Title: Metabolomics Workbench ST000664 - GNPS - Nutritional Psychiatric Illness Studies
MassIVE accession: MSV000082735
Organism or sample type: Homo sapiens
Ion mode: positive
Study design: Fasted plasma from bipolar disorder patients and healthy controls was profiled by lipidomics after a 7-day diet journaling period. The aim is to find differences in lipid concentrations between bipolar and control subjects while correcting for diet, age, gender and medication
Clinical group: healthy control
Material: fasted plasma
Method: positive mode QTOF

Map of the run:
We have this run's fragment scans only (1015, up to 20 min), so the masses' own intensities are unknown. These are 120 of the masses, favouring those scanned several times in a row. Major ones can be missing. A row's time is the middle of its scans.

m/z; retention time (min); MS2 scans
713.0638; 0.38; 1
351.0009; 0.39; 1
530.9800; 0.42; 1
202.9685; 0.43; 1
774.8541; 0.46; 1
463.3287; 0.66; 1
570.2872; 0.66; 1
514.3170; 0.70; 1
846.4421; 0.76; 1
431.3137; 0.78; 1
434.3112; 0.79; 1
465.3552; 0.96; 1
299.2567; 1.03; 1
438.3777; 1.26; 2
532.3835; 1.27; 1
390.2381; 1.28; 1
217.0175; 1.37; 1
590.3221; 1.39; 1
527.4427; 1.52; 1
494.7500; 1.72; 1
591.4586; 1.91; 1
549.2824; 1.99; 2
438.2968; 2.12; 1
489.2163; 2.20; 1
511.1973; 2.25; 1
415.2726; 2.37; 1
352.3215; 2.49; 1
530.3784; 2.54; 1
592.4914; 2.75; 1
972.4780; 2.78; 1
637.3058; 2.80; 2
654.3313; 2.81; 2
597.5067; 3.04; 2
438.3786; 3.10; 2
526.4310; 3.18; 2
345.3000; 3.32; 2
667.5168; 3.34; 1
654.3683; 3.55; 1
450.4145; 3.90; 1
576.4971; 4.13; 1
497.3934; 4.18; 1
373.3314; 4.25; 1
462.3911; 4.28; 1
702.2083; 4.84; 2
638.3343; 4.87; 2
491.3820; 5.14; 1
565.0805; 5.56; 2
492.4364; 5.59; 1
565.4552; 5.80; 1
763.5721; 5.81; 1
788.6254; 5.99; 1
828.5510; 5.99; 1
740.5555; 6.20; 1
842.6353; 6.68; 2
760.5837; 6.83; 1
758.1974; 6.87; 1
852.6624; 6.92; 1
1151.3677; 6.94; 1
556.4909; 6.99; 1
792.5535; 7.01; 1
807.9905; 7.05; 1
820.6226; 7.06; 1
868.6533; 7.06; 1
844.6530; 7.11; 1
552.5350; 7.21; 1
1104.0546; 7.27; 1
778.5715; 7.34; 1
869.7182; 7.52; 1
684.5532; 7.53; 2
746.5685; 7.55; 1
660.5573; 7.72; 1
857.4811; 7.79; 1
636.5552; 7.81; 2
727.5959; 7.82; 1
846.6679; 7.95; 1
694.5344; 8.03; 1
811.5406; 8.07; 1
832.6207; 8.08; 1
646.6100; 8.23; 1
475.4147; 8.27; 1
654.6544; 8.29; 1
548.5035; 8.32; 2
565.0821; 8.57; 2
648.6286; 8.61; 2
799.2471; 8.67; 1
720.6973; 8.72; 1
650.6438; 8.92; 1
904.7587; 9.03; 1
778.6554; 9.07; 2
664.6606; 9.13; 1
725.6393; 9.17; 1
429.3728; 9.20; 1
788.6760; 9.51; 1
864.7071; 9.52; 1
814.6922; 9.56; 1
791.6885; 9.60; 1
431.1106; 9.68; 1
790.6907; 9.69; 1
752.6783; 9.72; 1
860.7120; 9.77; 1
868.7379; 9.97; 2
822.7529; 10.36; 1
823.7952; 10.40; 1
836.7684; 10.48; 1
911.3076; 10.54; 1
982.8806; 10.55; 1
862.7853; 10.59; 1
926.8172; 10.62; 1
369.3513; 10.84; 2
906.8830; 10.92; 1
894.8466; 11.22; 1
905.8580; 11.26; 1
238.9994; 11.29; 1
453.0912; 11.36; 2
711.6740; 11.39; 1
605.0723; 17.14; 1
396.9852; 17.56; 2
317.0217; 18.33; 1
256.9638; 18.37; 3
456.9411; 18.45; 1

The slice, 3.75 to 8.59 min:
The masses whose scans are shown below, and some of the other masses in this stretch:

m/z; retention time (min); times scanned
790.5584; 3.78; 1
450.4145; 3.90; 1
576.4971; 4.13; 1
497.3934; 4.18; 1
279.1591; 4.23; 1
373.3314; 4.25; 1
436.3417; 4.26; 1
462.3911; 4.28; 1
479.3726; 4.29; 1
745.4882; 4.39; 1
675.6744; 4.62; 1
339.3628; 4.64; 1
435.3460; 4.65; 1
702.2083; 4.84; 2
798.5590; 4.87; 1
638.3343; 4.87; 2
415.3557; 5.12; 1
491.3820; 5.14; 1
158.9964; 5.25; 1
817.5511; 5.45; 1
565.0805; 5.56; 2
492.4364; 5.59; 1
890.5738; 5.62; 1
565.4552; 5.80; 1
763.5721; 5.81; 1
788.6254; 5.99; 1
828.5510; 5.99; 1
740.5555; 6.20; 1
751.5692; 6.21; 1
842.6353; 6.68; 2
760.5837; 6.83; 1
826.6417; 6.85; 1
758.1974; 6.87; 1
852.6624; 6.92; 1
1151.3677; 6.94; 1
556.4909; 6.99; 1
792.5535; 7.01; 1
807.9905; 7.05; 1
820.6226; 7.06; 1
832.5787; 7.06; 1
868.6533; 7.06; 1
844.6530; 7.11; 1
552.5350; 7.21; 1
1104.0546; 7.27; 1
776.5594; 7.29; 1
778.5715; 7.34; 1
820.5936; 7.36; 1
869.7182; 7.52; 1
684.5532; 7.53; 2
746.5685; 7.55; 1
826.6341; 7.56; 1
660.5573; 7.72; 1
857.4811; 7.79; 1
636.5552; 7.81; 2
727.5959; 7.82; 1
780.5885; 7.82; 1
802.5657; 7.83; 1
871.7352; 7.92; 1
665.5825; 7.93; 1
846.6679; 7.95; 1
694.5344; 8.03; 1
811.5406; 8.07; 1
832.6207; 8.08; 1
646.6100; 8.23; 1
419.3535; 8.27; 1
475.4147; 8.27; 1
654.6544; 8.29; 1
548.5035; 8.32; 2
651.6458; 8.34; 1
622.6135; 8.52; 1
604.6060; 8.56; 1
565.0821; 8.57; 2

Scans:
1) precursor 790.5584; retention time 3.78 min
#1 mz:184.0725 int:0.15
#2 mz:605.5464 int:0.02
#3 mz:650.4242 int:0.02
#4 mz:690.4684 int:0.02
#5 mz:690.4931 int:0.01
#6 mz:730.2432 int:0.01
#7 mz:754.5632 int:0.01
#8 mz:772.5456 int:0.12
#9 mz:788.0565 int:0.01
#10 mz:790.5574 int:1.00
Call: Tentative composition C42H81NO10P+. Estimated probability 0.90. Likely class: Glycerophospholipids.
Peak formulas, by exact mass: 790.5574 = precursor; 772.5456 = C42H79NO9P+ (H2O lost); 690.4684 = C36H69NO9P+; 184.0725 = C5H15NO4P+

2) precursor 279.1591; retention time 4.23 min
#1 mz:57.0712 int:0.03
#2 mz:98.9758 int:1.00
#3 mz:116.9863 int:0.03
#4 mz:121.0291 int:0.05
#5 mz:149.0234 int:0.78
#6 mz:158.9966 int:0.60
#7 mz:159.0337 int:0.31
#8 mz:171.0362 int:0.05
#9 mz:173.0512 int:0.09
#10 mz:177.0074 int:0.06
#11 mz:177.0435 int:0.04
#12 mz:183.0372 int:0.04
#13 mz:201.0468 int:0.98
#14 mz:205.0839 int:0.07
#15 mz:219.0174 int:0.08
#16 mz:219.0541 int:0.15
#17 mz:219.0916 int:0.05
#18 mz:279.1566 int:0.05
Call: Likely calcium adduct ion: CaC10H27N2O4+. Estimated probability 0.73.

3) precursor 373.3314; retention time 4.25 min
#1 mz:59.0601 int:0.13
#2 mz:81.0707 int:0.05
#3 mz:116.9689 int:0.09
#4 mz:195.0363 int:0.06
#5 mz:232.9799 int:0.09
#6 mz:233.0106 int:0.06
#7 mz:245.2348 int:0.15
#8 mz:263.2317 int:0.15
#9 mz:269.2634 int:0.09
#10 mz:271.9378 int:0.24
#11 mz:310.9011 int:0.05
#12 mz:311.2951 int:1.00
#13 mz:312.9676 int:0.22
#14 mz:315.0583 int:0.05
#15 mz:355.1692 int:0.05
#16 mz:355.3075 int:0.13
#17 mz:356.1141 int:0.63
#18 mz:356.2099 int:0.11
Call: Likely formula C22H44O4 ([M+H]+, ion C22H45O4+).

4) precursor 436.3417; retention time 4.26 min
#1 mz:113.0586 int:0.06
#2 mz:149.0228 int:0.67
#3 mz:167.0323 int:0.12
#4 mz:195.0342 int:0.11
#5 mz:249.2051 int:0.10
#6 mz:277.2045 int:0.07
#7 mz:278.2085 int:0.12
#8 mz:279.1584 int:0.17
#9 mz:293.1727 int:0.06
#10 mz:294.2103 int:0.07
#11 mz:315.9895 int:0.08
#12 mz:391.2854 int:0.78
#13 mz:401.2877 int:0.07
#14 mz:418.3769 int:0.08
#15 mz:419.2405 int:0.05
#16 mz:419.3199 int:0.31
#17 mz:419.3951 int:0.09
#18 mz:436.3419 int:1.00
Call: Tentative composition C26H46NO4+. Estimated probability 0.76. Likely class: Benzene and substituted derivatives. A better scan would help confirm this.
Peak formulas, by exact mass: 436.3419 = precursor; 391.2854 = C24H39O4+ (C2H7N lost); 279.1584 = C16H23O4+; 249.2051 = C13H29O4+; 149.0228 = C8H5O3+

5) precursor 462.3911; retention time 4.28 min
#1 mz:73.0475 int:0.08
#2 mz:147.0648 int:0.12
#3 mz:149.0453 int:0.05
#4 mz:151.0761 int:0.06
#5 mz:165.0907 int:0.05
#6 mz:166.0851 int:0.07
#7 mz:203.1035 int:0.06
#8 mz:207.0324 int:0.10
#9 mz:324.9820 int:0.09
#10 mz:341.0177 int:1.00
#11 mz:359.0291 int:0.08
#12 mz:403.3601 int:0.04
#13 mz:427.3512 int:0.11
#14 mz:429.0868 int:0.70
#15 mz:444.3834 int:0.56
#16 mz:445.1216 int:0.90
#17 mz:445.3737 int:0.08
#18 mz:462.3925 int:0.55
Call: Composition C29H52NO3+; not identified further. A better scan would help confirm this. Much of the strong signal is not assigned to this ion.

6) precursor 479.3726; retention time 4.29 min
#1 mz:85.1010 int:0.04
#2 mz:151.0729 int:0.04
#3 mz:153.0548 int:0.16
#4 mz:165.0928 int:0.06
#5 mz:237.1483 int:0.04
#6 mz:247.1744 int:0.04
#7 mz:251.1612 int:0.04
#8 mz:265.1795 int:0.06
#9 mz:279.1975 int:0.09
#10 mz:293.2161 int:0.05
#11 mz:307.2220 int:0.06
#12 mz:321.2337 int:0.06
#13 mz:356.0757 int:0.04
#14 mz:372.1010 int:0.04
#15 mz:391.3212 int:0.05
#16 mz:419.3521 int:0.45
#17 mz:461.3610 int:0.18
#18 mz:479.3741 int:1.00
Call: Likely formula C29H50O5 ([M+H]+, ion C29H51O5+). A better scan would help confirm this. Estimated probability 0.91.
Peak formulas, by exact mass: 479.3741 = precursor; 461.3610 = C29H49O4+ (H2O lost); 419.3521 = C27H47O3+ (C2H4O2 lost); 391.3212 = C25H43O3+ (C4H8O2 lost); 265.1795 = C16H25O3+; 237.1483 = C14H21O3+; 153.0548 = C8H9O3+; 85.1010 = C6H13+

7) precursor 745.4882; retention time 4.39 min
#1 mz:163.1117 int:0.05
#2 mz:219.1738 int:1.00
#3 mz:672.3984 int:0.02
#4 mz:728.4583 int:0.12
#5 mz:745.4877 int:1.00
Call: [M+NH4]+ of C44H61N3O6; best candidate, uncertain: CC(C)(C)c1cc(Cn2c(=O)n(Cc3cc(C(C)(C)C)c(O)c(C(C)(C)C)c3)c(=O)n(Cc3cc(C(C)(C)C)c(O)c(C(C)(C)C)c3)c2=O)ccc1O. Estimated probability 0.67.
Possible structures for C44H61N3O6 [M+NH4]+ (probability): CC(C)(C)c1cc(Cn2c(=O)n(Cc3cc(C(C)(C)C)c(O)c(C(C)(C)C)c3)c(=O)n(Cc3cc(C(C)(C)C)c(O)c(C(C)(C)C)c3)c2=O)ccc1O: 0.67; something else: 0.33
Peak formulas, by exact mass: 745.4877 = precursor; 219.1738 = C15H23O+; 163.1117 = C11H15O+

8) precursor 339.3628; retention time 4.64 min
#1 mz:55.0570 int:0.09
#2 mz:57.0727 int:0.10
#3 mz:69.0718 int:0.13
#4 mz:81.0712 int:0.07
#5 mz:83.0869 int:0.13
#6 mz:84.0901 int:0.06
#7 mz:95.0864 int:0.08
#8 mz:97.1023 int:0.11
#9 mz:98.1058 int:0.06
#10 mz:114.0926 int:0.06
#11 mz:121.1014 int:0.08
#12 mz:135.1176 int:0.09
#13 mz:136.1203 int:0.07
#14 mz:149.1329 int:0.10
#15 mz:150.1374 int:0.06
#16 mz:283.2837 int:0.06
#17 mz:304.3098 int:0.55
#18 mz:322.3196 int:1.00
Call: Fragments with one fitting formula: 135.1176 C10H15+, 121.1014 C9H13+, 95.0864 C7H11+.

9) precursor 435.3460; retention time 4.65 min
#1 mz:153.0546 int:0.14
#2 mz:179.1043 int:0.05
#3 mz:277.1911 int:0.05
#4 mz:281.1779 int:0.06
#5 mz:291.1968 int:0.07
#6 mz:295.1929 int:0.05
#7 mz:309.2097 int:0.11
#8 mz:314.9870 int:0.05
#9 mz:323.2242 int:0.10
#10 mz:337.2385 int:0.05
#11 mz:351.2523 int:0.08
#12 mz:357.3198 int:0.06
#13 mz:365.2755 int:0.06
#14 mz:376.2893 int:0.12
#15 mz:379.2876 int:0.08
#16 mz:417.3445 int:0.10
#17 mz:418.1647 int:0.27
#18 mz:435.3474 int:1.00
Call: Tentative composition C27H47O4+. A better scan would help confirm this.

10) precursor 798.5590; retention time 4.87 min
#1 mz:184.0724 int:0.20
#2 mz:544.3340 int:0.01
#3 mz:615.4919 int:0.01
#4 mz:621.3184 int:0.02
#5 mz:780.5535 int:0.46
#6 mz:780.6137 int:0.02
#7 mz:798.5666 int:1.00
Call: Likely formula C44H80NO9P ([M+H]+, ion C44H81NO9P+). Estimated probability 0.88. Likely class: Glycerophospholipids.
Peak formulas, by exact mass: 798.5666 = precursor; 780.5535 = C44H79NO8P+ (H2O lost); 184.0724 = C5H15NO4P+

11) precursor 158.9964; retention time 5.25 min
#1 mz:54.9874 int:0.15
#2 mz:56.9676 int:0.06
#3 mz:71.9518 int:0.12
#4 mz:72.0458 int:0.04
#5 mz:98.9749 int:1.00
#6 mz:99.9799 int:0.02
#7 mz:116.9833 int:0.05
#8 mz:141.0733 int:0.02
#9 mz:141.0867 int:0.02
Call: Likely inorganic or metal-containing ion. Estimated probability 0.80.

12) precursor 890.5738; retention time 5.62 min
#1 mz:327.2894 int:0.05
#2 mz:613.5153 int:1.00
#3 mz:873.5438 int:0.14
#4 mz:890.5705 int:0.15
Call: Tentative composition C46H85NO13P+. This ion alone may not settle the call.

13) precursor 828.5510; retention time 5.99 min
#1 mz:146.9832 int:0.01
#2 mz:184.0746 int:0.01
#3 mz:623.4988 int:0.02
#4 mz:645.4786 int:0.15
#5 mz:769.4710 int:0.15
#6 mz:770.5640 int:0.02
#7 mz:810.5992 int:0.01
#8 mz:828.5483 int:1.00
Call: Tentative composition C46H80NNaO8P+. This spectrum alone may not be enough to confirm it.

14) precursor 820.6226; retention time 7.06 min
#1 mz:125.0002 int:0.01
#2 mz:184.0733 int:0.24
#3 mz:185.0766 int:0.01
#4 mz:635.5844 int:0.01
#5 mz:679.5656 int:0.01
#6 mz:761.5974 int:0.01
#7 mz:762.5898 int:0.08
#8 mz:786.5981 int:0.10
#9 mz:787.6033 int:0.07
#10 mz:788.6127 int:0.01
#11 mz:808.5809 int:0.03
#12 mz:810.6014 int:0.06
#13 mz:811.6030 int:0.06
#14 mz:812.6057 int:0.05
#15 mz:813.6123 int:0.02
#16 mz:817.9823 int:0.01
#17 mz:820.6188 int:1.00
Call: ether phosphatidylcholine; PC O-40:6; C48H86NO7P; [M+H]+. Only the total of carbons and double bonds is known.
Peak formulas, by exact mass: 820.6188 = precursor; 762.5898 = C46H83O6P+•; 184.0733 = C5H15NO4P+

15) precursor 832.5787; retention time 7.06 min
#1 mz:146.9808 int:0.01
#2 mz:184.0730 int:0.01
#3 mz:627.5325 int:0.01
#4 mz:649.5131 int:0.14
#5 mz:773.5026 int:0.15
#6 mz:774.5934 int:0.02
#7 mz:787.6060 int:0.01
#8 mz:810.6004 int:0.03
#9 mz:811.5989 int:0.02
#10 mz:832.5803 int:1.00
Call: Tentative composition C46H84NNaO8P+.

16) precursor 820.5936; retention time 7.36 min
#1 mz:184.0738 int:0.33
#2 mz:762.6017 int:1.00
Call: Tentative composition C44H85NO10P+. What was isolated is the M+2 isotope of that ion. Estimated probability 0.51.

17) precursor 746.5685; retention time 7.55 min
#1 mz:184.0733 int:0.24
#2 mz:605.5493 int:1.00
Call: Composition C41H81NO8P+; not identified further. Estimated probability 1.00. Likely class: Glycerophospholipids.
Peak formulas, by exact mass: 605.5493 = C39H73O4+; 184.0733 = C5H15NO4P+

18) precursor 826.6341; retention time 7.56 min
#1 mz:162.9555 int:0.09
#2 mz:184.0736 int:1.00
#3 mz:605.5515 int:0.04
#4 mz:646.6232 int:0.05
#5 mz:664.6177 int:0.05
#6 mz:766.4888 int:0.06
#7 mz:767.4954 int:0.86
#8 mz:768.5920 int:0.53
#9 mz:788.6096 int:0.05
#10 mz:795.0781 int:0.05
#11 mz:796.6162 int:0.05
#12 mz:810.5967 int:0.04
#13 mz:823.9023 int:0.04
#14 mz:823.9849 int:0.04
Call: Tentative composition C47H89NO8P+. Estimated probability 0.75.
Peak formulas, by exact mass: 810.5967 = C46H85NO8P+ (CH4 lost); 768.5920 = C44H83NO7P+ (C3H6O lost); 646.6232 = C39H85NO3P+; 605.5515 = C39H73O4+; 184.0736 = C5H15NO4P+

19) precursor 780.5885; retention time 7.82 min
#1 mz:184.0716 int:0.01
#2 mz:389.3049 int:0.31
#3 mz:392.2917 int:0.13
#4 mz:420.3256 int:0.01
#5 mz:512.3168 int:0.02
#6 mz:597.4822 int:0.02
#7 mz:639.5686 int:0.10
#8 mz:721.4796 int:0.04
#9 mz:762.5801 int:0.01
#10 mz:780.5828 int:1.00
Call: Tentative: PE O-40:5 (C45H82NO7P, [M+H]+).
Peak formulas, by exact mass: 780.5828 = precursor; 392.2917 = C20H43NO4P+; 389.3049 = C25H41O3+

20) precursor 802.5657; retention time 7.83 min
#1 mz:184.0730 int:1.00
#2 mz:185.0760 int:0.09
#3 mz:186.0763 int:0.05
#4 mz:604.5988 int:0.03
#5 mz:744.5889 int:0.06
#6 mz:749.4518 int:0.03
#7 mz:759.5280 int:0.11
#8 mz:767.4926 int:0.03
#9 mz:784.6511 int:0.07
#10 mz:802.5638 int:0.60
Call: Comes out with scan 19, and the two masses fit one molecule, C45H82NO7P, as [M+H]+ there and [M+Na]+ here. That would make the ion C45H82NNaO7P+.
Peak formulas, by exact mass: 802.5638 = precursor; 759.5280 = C43H77NaO7P+ (C2H5N lost)

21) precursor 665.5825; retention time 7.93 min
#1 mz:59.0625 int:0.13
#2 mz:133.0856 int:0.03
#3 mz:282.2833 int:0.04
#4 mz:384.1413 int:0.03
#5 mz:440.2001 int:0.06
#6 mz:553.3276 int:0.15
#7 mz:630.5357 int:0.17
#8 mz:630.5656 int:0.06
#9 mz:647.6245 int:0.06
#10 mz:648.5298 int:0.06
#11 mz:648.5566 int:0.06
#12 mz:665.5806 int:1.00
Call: Composition C40H77N2O5+; not identified further. This ion alone may not settle the call.

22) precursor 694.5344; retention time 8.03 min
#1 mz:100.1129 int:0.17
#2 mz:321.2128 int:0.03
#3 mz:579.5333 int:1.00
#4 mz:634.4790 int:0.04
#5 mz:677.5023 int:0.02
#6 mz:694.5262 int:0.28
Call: Composition C37H77NO8P+; not identified further.

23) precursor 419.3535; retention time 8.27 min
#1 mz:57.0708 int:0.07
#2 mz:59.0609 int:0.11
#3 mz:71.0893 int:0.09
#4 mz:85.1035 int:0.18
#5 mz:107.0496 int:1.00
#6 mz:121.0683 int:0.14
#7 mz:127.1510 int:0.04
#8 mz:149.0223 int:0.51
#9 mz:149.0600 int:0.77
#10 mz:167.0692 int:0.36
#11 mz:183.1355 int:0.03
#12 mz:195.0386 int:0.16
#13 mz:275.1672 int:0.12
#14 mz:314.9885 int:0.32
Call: Composition C27H47O3+; not identified further. A better scan would help confirm this.

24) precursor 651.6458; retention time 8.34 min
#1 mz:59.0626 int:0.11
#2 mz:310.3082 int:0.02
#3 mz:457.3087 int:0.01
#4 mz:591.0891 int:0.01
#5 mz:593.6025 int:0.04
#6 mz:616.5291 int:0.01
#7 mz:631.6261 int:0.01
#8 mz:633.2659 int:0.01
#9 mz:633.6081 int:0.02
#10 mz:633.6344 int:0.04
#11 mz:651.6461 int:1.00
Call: Likely inorganic or metal-containing ion. Estimated probability 0.80.

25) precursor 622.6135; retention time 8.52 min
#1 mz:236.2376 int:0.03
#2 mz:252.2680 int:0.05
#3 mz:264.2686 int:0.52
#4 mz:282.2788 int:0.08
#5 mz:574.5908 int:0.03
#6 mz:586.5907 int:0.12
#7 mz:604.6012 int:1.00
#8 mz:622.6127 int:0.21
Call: Fragments are those of a ceramide. Mass fits Cer 18:1;O2/22:0, C40H79NO3, as [M+H]+. Double-bond positions are not determined.
Peak formulas, by exact mass: 622.6127 = precursor; 604.6012 = C40H78NO2+ (H2O lost); 586.5907 = C40H76NO+ (2 H2O lost); 282.2788 = C18H36NO+; 264.2686 = C18H34N+; 252.2680 = C17H34N+

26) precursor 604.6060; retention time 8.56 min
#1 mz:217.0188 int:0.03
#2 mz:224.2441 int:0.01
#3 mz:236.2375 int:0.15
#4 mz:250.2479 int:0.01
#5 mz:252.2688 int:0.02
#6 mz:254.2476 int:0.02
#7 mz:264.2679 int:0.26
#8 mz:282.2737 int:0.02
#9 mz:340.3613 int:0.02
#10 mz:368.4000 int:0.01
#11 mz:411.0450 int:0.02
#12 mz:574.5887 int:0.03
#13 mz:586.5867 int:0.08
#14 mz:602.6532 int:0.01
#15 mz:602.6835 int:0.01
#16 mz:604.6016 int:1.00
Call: Appears at about the same time as scan 25, and the two masses fit one molecule, C40H79NO3, as [M+H]+ there and [M+H-H2O]+ here. That would make the ion C40H78NO2+.
Peak formulas, by exact mass: 604.6016 = precursor; 264.2679 = C18H34N+; 254.2476 = C16H32NO+; 252.2688 = C17H34N+; 236.2375 = C16H30N+

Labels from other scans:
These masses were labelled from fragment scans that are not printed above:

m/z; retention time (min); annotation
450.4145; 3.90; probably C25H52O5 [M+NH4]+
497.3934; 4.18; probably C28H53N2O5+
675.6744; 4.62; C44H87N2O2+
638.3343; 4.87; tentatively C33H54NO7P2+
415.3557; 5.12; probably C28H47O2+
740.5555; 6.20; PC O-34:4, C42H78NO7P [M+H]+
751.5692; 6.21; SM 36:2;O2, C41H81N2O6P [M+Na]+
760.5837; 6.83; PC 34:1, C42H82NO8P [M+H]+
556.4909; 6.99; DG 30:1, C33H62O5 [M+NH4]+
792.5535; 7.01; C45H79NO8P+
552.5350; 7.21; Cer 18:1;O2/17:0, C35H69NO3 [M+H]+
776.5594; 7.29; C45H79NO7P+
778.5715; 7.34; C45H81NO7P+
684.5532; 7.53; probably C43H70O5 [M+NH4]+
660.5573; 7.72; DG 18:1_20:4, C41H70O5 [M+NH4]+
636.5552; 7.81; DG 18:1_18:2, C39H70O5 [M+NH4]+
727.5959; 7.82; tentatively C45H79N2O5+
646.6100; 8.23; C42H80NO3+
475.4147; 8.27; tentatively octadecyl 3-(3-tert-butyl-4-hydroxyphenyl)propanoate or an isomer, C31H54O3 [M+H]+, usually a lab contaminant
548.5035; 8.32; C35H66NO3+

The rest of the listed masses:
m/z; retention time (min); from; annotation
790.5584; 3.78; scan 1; tentatively C42H81NO10P+
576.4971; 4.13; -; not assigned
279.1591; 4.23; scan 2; probably a calcium adduct ion
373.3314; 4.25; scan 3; probably C22H44O4 [M+H]+
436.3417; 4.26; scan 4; tentatively C26H46NO4+
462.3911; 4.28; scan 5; probably C29H52NO3+ (the spectrum may be mixed)
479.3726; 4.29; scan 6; probably C29H50O5 [M+H]+
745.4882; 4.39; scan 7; tentatively CC(C)(C)c1cc(Cn2c(=O)n(Cc3cc(C(C)(C)C)c(O)c(C(C)(C)C)c3)c(=O)n(Cc3cc(C(C)(C)C)c(O)c(C(C)(C)C)c3)c2=O)ccc1O, C44H61N3O6 [M+NH4]+, usually a lab contaminant
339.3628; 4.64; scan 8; not assigned
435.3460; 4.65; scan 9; tentatively C27H47O4+
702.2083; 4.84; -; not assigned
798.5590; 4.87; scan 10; probably C44H80NO9P [M+H]+
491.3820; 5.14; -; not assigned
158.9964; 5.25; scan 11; probably an inorganic or metal-containing ion
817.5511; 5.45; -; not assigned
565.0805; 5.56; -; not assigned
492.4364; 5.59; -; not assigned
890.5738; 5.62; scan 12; tentatively C46H85NO13P+
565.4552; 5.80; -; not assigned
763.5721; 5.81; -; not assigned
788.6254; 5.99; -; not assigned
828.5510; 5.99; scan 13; tentatively C46H80NNaO8P+
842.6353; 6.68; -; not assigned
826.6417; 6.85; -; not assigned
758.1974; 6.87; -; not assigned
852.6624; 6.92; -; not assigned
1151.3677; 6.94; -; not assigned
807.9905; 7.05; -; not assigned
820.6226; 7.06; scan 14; PC O-40:6, C48H86NO7P [M+H]+
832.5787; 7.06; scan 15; tentatively C46H84NNaO8P+
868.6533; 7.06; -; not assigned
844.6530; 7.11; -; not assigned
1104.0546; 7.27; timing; probably [2M+H]+ of the molecule that gives 552.5350 (Cer 18:1;O2/17:0)
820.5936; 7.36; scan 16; perhaps an isotope peak of C44H85NO10P+
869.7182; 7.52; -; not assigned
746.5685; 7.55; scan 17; C41H81NO8P+
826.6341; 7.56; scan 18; tentatively C47H89NO8P+
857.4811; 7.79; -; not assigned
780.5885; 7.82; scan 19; tentatively PE O-40:5 or an isomer, C45H82NO7P [M+H]+
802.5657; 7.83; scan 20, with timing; probably [M+Na]+ of the molecule that gives 780.5885 (tentatively PE O-40:5 or an isomer)
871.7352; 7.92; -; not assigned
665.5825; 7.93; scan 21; probably C40H77N2O5+
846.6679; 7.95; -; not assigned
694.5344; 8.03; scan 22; probably C37H77NO8P+
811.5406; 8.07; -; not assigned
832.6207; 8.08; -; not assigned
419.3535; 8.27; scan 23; probably C27H47O3+
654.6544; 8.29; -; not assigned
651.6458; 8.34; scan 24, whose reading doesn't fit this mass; not assigned
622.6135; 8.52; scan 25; Cer 18:1;O2/22:0, C40H79NO3 [M+H]+
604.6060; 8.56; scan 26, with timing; probably [M+H-H2O]+ of the molecule that gives 622.6135 (Cer 18:1;O2/22:0)
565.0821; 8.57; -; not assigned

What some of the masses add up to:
- At 7.21 min, 2 masses probably come from one molecule, Cer 18:1;O2/17:0 (C35H69NO3): 552.5350 [M+H]+ and 1104.0546 [2M+H]+.
- At 7.82 min, 2 masses probably come from one molecule, tentatively PE O-40:5 or an isomer (C45H82NO7P): 780.5885 [M+H]+ and 802.5657 [M+Na]+.
- At 8.52 min, 2 masses probably come from one molecule, Cer 18:1;O2/22:0 (C40H79NO3): 622.6135 [M+H]+ and 604.6060 [M+H-H2O]+.